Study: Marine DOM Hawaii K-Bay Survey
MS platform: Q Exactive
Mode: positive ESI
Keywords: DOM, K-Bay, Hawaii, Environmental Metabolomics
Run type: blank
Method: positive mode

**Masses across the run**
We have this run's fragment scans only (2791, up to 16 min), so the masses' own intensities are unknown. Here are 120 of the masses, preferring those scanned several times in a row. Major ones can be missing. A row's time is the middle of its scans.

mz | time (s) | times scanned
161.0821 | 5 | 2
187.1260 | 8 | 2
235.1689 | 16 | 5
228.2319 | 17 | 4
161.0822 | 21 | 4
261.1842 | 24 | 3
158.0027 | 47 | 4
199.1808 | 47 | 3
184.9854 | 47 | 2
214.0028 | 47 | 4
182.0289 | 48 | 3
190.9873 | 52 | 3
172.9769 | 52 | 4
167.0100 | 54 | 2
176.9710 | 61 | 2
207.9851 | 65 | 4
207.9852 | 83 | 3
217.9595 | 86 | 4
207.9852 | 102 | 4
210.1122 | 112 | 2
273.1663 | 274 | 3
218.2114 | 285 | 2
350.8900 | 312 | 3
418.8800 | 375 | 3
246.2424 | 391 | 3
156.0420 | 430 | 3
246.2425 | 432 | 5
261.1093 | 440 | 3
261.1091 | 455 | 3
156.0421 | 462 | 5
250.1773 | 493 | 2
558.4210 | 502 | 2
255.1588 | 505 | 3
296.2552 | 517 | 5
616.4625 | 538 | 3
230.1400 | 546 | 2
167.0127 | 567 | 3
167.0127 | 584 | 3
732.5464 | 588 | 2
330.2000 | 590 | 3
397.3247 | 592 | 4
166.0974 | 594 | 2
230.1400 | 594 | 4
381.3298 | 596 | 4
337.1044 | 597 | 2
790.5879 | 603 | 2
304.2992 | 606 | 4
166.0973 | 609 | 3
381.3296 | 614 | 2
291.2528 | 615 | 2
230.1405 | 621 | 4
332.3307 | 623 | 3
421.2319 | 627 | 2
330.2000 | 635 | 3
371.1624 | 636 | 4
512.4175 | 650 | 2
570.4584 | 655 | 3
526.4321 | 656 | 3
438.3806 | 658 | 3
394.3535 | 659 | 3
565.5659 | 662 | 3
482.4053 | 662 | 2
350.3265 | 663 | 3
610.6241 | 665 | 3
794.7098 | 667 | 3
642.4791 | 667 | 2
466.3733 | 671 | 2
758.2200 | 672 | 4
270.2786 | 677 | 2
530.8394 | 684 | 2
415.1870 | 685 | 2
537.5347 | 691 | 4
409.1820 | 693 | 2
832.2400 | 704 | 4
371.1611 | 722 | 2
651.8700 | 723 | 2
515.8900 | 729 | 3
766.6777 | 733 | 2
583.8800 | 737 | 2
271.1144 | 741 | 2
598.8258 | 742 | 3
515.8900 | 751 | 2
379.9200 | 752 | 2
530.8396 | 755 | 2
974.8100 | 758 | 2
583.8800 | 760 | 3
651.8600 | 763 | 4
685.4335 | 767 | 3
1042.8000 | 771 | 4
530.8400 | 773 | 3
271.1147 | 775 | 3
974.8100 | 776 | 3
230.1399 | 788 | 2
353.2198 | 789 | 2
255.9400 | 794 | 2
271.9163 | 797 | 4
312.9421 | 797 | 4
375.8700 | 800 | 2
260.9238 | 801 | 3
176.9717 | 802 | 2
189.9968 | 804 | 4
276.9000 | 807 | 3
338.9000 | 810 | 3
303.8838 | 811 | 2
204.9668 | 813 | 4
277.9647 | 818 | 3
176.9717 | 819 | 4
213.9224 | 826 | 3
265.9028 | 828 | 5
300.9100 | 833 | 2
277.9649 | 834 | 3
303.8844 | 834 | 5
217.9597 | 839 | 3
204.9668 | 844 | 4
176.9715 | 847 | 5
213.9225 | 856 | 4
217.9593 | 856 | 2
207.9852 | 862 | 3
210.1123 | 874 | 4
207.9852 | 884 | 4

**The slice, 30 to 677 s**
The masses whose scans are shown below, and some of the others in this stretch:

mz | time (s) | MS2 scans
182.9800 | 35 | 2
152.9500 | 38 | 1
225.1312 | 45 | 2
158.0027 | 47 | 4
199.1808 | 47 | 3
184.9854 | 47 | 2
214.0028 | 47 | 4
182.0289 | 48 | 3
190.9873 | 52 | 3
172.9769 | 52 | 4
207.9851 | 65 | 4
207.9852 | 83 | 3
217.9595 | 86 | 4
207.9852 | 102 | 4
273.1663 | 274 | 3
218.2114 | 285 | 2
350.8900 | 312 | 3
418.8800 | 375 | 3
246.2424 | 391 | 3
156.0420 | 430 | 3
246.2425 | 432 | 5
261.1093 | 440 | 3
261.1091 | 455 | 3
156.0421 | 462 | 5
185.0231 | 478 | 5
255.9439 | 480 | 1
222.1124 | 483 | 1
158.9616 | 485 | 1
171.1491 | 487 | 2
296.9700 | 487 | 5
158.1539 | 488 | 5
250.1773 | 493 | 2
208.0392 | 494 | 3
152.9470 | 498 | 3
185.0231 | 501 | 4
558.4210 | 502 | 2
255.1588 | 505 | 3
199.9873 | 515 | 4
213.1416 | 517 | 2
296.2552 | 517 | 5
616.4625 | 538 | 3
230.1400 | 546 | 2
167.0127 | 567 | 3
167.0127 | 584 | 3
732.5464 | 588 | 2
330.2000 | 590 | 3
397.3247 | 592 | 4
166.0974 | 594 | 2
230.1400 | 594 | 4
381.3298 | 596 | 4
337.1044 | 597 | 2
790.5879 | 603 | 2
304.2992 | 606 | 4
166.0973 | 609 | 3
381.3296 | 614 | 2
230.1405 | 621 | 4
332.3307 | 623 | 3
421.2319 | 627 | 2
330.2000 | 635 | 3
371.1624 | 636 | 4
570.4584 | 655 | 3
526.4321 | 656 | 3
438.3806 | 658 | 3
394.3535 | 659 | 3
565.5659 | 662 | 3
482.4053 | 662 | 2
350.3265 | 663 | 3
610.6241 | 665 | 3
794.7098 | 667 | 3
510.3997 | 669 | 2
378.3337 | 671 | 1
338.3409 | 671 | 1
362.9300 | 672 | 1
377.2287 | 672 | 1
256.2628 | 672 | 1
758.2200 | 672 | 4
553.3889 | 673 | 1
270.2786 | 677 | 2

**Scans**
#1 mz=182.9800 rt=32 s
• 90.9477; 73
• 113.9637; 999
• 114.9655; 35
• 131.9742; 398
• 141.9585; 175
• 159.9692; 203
Reads as inorganic or metal-containing ion. Confidence 0.80.

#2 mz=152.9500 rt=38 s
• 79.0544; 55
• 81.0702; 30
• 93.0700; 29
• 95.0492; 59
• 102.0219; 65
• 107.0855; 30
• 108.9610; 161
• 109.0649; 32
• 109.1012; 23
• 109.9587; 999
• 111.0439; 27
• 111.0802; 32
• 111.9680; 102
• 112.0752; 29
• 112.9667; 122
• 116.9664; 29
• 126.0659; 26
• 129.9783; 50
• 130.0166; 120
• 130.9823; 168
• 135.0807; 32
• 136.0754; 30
Losses from the precursor: CO2 to 108.9610. No confident formula. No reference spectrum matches.

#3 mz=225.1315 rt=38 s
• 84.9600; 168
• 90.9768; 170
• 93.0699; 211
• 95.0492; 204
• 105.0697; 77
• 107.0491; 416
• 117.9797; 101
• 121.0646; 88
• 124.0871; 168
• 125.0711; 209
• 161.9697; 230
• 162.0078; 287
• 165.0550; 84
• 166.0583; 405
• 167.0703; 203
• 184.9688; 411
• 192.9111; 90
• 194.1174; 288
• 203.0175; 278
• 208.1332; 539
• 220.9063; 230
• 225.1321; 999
Ion formula probably C12H18NO3+. The selected precursor is its M+1 isotope peak.

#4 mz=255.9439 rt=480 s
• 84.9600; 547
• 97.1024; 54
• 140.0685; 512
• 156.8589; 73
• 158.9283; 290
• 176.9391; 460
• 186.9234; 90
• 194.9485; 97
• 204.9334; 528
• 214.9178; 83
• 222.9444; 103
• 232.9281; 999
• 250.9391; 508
Reads as inorganic or metal-containing ion. Confidence 0.80.

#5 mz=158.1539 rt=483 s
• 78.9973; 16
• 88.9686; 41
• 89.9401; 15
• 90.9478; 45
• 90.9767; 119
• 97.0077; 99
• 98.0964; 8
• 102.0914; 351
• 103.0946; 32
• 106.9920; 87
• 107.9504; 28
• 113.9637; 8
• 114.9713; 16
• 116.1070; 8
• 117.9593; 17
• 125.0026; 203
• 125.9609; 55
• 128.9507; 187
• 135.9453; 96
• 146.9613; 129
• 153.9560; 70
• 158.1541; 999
Ion formula probably C9H20NO+.

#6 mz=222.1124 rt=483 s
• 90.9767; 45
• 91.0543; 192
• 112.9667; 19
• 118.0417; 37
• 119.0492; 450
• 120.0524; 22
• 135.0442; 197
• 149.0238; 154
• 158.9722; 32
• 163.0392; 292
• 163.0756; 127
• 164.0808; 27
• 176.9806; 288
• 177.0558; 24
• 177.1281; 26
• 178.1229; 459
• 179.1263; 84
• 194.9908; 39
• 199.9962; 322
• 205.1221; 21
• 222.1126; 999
Ion formula probably C12H16NO3+. Confidence 0.69.
Fragment ions: 222.1126: precursor; 178.1229: C11H16NO+ (loss of CO2); 177.0558: C10H9O3+ (loss of C2H7N); 163.0756: C10H11O2+ (loss of C2H5NO); 163.0392: C9H7O3+ (loss of C3H9N); 149.0238: C8H5O3+ (loss of C4H11N); 135.0442: C8H7O2+ (loss of C4H9NO); 119.0492: C8H7O+; 91.0543: C7H7+

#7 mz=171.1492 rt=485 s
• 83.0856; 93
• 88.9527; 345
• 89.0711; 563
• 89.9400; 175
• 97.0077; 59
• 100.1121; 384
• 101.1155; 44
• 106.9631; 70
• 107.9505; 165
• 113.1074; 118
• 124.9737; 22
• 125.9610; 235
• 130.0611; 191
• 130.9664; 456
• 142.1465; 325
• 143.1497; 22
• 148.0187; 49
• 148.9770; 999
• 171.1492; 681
Ion C9H19N2O+, likely [M+H]+ of C9H18N2O; structure open. Much of the strong signal is not assigned to this ion.

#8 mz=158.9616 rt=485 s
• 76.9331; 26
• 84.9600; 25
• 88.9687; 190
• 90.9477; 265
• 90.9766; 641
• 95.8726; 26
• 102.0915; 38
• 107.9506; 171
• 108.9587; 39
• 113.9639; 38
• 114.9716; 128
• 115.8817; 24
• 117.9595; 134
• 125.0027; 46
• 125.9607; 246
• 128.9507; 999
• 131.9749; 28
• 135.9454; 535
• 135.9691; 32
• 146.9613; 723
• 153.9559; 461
Reads as salt cluster ion. Confidence 0.80.

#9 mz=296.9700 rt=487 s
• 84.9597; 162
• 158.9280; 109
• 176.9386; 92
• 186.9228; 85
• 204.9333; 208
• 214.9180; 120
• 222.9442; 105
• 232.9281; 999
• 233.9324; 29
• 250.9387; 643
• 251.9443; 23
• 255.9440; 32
Reads as inorganic or metal-containing ion. Confidence 0.80.

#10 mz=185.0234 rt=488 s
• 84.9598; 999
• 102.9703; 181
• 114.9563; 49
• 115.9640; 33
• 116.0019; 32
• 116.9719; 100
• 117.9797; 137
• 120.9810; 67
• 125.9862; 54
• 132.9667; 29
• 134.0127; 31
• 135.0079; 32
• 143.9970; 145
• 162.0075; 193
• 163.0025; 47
Reads as calcium adduct ion (CaC5H9N2O3+). Confidence 0.93.

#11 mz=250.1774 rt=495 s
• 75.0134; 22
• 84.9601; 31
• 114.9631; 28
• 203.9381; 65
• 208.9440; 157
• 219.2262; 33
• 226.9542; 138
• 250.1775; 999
Reads as inorganic or metal-containing ion. Confidence 0.80.

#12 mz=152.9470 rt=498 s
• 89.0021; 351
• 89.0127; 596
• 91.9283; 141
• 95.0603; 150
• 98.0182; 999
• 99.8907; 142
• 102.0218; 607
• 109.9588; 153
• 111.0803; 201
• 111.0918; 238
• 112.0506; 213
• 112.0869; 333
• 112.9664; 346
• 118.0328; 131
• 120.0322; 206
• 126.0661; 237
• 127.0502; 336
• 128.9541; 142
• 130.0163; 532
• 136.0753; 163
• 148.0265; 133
No confident formula. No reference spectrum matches.

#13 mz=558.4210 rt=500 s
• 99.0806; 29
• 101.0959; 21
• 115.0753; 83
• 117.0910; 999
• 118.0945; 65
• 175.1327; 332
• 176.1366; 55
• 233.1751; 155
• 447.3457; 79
Tentatively PPG (9), CC(O)COC(C)COC(C)COC(C)COC(C)COC(C)COC(C)COC(C)COC(C)CO (C27H56O10, [M+NH4]+). Confidence 0.66. Likely class: Organooxygen compounds.
Structure candidates for C27H56O10 [M+NH4]+, most likely first: PPG (9), CC(O)COC(C)COC(C)COC(C)COC(C)COC(C)COC(C)COC(C)COC(C)CO 66%; none of these 34%
Fragment ions: 233.1751: C12H25O4+; 175.1327: C9H19O3+; 117.0910: C6H13O2+; 115.0753: C6H11O2+

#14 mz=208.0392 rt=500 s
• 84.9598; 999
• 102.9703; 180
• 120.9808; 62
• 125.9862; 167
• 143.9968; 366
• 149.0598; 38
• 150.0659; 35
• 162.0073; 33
Reads as calcium adduct ion (CaC7H10N3O2+). Confidence 0.80.

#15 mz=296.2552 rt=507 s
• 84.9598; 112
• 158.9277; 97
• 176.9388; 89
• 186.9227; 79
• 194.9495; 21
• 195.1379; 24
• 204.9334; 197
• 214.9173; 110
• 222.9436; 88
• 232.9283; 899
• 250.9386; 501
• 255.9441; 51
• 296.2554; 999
Reads as inorganic or metal-containing ion. Confidence 0.80.

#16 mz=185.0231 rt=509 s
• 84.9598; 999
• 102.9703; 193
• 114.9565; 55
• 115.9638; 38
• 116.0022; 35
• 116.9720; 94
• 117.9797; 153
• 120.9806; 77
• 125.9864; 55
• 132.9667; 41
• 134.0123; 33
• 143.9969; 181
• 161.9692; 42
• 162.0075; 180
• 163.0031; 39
Reads as calcium adduct ion (CaC5H9N2O3+). Confidence 0.93.

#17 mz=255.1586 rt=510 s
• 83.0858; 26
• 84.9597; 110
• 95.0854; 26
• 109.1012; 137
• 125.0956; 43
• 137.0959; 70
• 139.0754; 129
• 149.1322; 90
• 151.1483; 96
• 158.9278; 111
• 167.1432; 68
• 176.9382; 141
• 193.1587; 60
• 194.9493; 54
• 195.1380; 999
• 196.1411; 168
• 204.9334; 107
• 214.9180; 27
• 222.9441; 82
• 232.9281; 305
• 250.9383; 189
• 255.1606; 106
Ion C14H23O4+, likely [M+H]+ of C14H22O4; structure open. Confidence 0.88.
Fragment ions: 255.1606: precursor; 195.1380: C12H19O2+ (loss of C2H4O2); 193.1587: C13H21O+ (loss of CH2O3); 167.1432: C11H19O+ (loss of C3H4O3); 151.1483: C11H19+; 149.1322: C11H17+; 139.0754: C8H11O2+; 137.0959: C9H13O+; 125.0956: C8H13O+; 109.1012: C8H13+

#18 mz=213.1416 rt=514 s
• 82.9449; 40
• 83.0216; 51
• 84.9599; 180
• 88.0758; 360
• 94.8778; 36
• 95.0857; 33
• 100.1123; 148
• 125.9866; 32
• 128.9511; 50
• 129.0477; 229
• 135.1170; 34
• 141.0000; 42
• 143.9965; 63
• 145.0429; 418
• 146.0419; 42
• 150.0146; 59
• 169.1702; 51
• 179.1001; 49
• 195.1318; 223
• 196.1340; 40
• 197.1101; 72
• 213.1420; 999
Losses from the precursor: H2O to 195.1318. No confident formula. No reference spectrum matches.

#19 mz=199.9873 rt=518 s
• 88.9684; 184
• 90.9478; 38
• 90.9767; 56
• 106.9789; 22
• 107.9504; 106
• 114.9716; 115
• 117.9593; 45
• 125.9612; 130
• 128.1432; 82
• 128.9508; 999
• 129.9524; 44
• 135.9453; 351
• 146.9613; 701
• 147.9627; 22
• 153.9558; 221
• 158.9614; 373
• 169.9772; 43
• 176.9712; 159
Reads as inorganic or metal-containing ion. Confidence 0.80.

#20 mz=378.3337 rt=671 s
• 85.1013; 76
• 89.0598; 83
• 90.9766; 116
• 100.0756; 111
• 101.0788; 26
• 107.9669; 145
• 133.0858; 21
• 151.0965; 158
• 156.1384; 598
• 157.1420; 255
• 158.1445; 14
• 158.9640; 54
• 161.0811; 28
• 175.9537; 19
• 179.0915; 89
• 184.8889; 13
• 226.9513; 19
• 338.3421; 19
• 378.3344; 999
Ion C22H45NNaO2+, likely [M+Na]+ of C22H45NO2; structure open. Confidence 0.82. Likely class: Fatty Acyls. Another ion of the same compound would help confirm this.
Fragment ions: 378.3344: precursor; 156.1384: C9H18NO+; 100.0756: C5H10NO+; 85.1013: C6H13+

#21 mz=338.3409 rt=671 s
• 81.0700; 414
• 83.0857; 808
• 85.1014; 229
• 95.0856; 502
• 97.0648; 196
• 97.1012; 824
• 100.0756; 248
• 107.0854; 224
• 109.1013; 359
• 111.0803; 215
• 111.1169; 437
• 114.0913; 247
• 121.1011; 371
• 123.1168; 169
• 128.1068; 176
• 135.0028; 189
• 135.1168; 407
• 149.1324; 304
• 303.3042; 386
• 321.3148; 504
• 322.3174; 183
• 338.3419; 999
Ion C22H44NO+, likely [M+H]+ of C22H43NO; structure open. Confidence 0.97. Likely class: Fatty Acyls.
Fragment ions: 338.3419: precursor; 321.3148: C22H41O+ (loss of NH3); 303.3042: C22H39+ (loss of H2O + NH3); 149.1324: C11H17+; 135.1168: C10H15+; 128.1068: C7H14NO+; 123.1168: C9H15+; 121.1011: C9H13+; 114.0913: C6H12NO+; 111.1169: C8H15+; 111.0803: C7H11O+; 109.1013: C8H13+; 107.0854: C8H11+; 100.0756: C5H10NO+; 97.1012: C7H13+; 97.0648: C6H9O+; 95.0856: C7H11+; 85.1014: C6H13+; 83.0857: C6H11+; 81.0700: C6H9+

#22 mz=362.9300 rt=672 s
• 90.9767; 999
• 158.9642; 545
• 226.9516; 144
Reads as salt cluster ion. Confidence 0.97.

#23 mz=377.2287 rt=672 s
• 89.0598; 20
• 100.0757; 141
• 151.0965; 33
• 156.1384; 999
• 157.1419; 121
Ranked ion formulas (unconfirmed): C17H33N2O7+, score 0.17. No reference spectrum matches.

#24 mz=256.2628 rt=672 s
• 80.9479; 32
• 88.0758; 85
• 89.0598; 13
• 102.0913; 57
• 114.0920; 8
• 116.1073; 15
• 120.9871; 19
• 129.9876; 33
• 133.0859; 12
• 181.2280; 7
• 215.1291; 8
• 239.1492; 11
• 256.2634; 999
Ion formula probably C16H34NO+. Confidence 0.56.
Fragment ions: 256.2634: precursor; 116.1073: C6H14NO+; 114.0920: C6H12NO+; 102.0913: C5H12NO+; 88.0758: C4H10NO+

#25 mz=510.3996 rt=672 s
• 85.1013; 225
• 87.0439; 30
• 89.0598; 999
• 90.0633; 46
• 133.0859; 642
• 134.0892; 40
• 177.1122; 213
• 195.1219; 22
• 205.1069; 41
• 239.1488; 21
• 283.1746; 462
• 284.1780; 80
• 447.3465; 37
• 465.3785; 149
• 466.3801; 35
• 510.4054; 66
Ion C26H56NO8+, likely [M+NH4]+ of C26H52O8; structure open. Confidence 0.74.
Fragment ions: 510.4054: precursor; 465.3785: C25H53O7+ (loss of CH3NO); 283.1746: C12H27O7+; 205.1069: C9H17O5+; 177.1122: C8H17O4+; 133.0859: C6H13O3+; 89.0598: C4H9O2+; 85.1013: C6H13+

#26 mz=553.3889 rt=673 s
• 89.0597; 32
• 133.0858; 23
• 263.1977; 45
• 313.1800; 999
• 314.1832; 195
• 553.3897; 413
Ion C30H58NaO5S+, likely [M+Na]+ of C30H58O5S; structure open. Confidence 0.71.
Structure candidates for C30H58O5S [M+Na]+, most likely first: Didodecyl 3,3'-sulphinylbispropionate, CCCCCCCCCCCCOC(=O)CC[S+]([O-])CCC(=O)OCCCCCCCCCCCC 37%; none of these 63%
Fragment ions: 553.3897: precursor; 313.1800: C15H30NaO3S+; 263.1977: C15H28NaO2+

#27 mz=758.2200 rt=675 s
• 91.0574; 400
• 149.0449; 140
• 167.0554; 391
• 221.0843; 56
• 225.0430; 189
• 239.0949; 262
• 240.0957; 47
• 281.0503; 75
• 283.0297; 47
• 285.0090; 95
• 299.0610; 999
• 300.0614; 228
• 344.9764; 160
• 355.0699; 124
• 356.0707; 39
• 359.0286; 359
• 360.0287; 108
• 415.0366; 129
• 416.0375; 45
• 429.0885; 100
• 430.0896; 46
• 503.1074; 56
Reads as siloxane background ion. Confidence 0.95.

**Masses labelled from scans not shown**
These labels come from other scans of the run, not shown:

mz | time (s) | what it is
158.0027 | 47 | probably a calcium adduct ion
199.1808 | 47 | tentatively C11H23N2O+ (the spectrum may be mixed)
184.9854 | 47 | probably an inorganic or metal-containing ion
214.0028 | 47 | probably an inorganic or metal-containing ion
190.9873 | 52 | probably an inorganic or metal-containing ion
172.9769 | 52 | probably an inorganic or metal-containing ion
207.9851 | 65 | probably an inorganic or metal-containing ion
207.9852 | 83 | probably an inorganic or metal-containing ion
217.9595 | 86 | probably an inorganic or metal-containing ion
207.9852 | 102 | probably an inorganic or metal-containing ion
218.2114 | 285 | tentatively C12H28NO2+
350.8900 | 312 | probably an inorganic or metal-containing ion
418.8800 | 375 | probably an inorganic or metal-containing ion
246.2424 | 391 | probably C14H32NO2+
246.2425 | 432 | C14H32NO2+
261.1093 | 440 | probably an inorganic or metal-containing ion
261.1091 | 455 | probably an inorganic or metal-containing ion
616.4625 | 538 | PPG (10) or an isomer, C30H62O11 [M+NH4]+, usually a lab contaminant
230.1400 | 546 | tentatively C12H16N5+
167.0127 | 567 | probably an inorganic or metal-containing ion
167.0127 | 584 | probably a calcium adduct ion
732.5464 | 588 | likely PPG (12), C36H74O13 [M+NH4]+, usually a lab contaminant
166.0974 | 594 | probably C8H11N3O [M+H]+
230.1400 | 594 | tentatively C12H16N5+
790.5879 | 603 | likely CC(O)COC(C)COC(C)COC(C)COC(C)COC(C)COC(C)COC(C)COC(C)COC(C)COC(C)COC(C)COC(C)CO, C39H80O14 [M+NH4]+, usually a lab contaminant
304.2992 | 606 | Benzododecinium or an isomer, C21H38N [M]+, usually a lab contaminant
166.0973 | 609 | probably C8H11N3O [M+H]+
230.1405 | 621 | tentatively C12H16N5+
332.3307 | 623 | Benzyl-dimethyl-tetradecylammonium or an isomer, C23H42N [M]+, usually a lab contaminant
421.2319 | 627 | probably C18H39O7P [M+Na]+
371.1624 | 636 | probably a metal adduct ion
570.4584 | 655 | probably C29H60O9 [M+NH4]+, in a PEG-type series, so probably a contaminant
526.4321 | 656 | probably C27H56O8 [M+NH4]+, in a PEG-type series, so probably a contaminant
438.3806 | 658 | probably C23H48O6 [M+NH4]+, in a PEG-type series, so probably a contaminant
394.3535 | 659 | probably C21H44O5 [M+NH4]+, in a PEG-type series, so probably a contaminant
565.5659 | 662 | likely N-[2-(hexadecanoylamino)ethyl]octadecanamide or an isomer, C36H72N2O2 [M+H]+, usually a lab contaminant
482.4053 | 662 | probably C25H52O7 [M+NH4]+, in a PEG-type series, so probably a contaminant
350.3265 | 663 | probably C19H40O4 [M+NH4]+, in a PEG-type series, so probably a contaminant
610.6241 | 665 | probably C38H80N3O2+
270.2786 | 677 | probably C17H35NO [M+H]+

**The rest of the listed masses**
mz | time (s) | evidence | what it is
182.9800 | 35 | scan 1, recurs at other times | probably an inorganic or metal-containing ion (perhaps background, or a peak's tail)
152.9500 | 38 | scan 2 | no label
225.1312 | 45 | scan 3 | perhaps an isotope peak of C12H18NO3+
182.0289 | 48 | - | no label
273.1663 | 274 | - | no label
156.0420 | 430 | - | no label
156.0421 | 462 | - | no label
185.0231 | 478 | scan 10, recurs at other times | probably a calcium adduct ion (perhaps background, or a peak's tail)
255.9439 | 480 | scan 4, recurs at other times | probably an inorganic or metal-containing ion (perhaps background, or a peak's tail)
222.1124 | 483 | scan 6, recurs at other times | tentatively C12H16NO3+ (perhaps background, or a peak's tail)
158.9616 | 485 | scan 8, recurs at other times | probably a salt cluster ion (perhaps background, or a peak's tail)
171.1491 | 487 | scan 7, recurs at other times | probably C9H18N2O [M+H]+ (the spectrum may be mixed) (perhaps background, or a peak's tail)
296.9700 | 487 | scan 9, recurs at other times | probably an inorganic or metal-containing ion (perhaps background, or a peak's tail)
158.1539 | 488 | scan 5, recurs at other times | tentatively C9H20NO+ (perhaps background, or a peak's tail)
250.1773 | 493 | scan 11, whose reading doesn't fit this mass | no label
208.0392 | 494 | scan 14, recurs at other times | probably a calcium adduct ion (perhaps background, or a peak's tail)
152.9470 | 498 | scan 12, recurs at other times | no label (perhaps background, or a peak's tail)
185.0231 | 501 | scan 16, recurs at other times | probably a calcium adduct ion (perhaps background, or a peak's tail)
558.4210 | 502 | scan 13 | tentatively PPG (9), C27H56O10 [M+NH4]+, usually a lab contaminant
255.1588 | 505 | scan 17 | probably C14H22O4 [M+H]+
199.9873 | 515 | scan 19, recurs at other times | probably an inorganic or metal-containing ion (perhaps background, or a peak's tail)
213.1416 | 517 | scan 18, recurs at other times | no label (perhaps background, or a peak's tail)
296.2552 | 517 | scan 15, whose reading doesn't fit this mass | no label
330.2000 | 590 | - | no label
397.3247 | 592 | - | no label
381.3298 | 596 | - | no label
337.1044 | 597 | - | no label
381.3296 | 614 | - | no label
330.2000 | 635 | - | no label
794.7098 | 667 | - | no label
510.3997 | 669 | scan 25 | probably C26H52O8 [M+NH4]+, in a PEG-type series, so probably a contaminant
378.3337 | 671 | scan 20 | probably C22H45NO2 [M+Na]+
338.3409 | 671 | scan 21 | probably C22H43NO [M+H]+
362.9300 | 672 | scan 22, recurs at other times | probably a salt cluster ion (perhaps background, or a peak's tail)
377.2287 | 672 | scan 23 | no label
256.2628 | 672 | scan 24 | tentatively C16H34NO+
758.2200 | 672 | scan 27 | probably a siloxane background ion
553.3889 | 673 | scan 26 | probably C30H58O5S [M+Na]+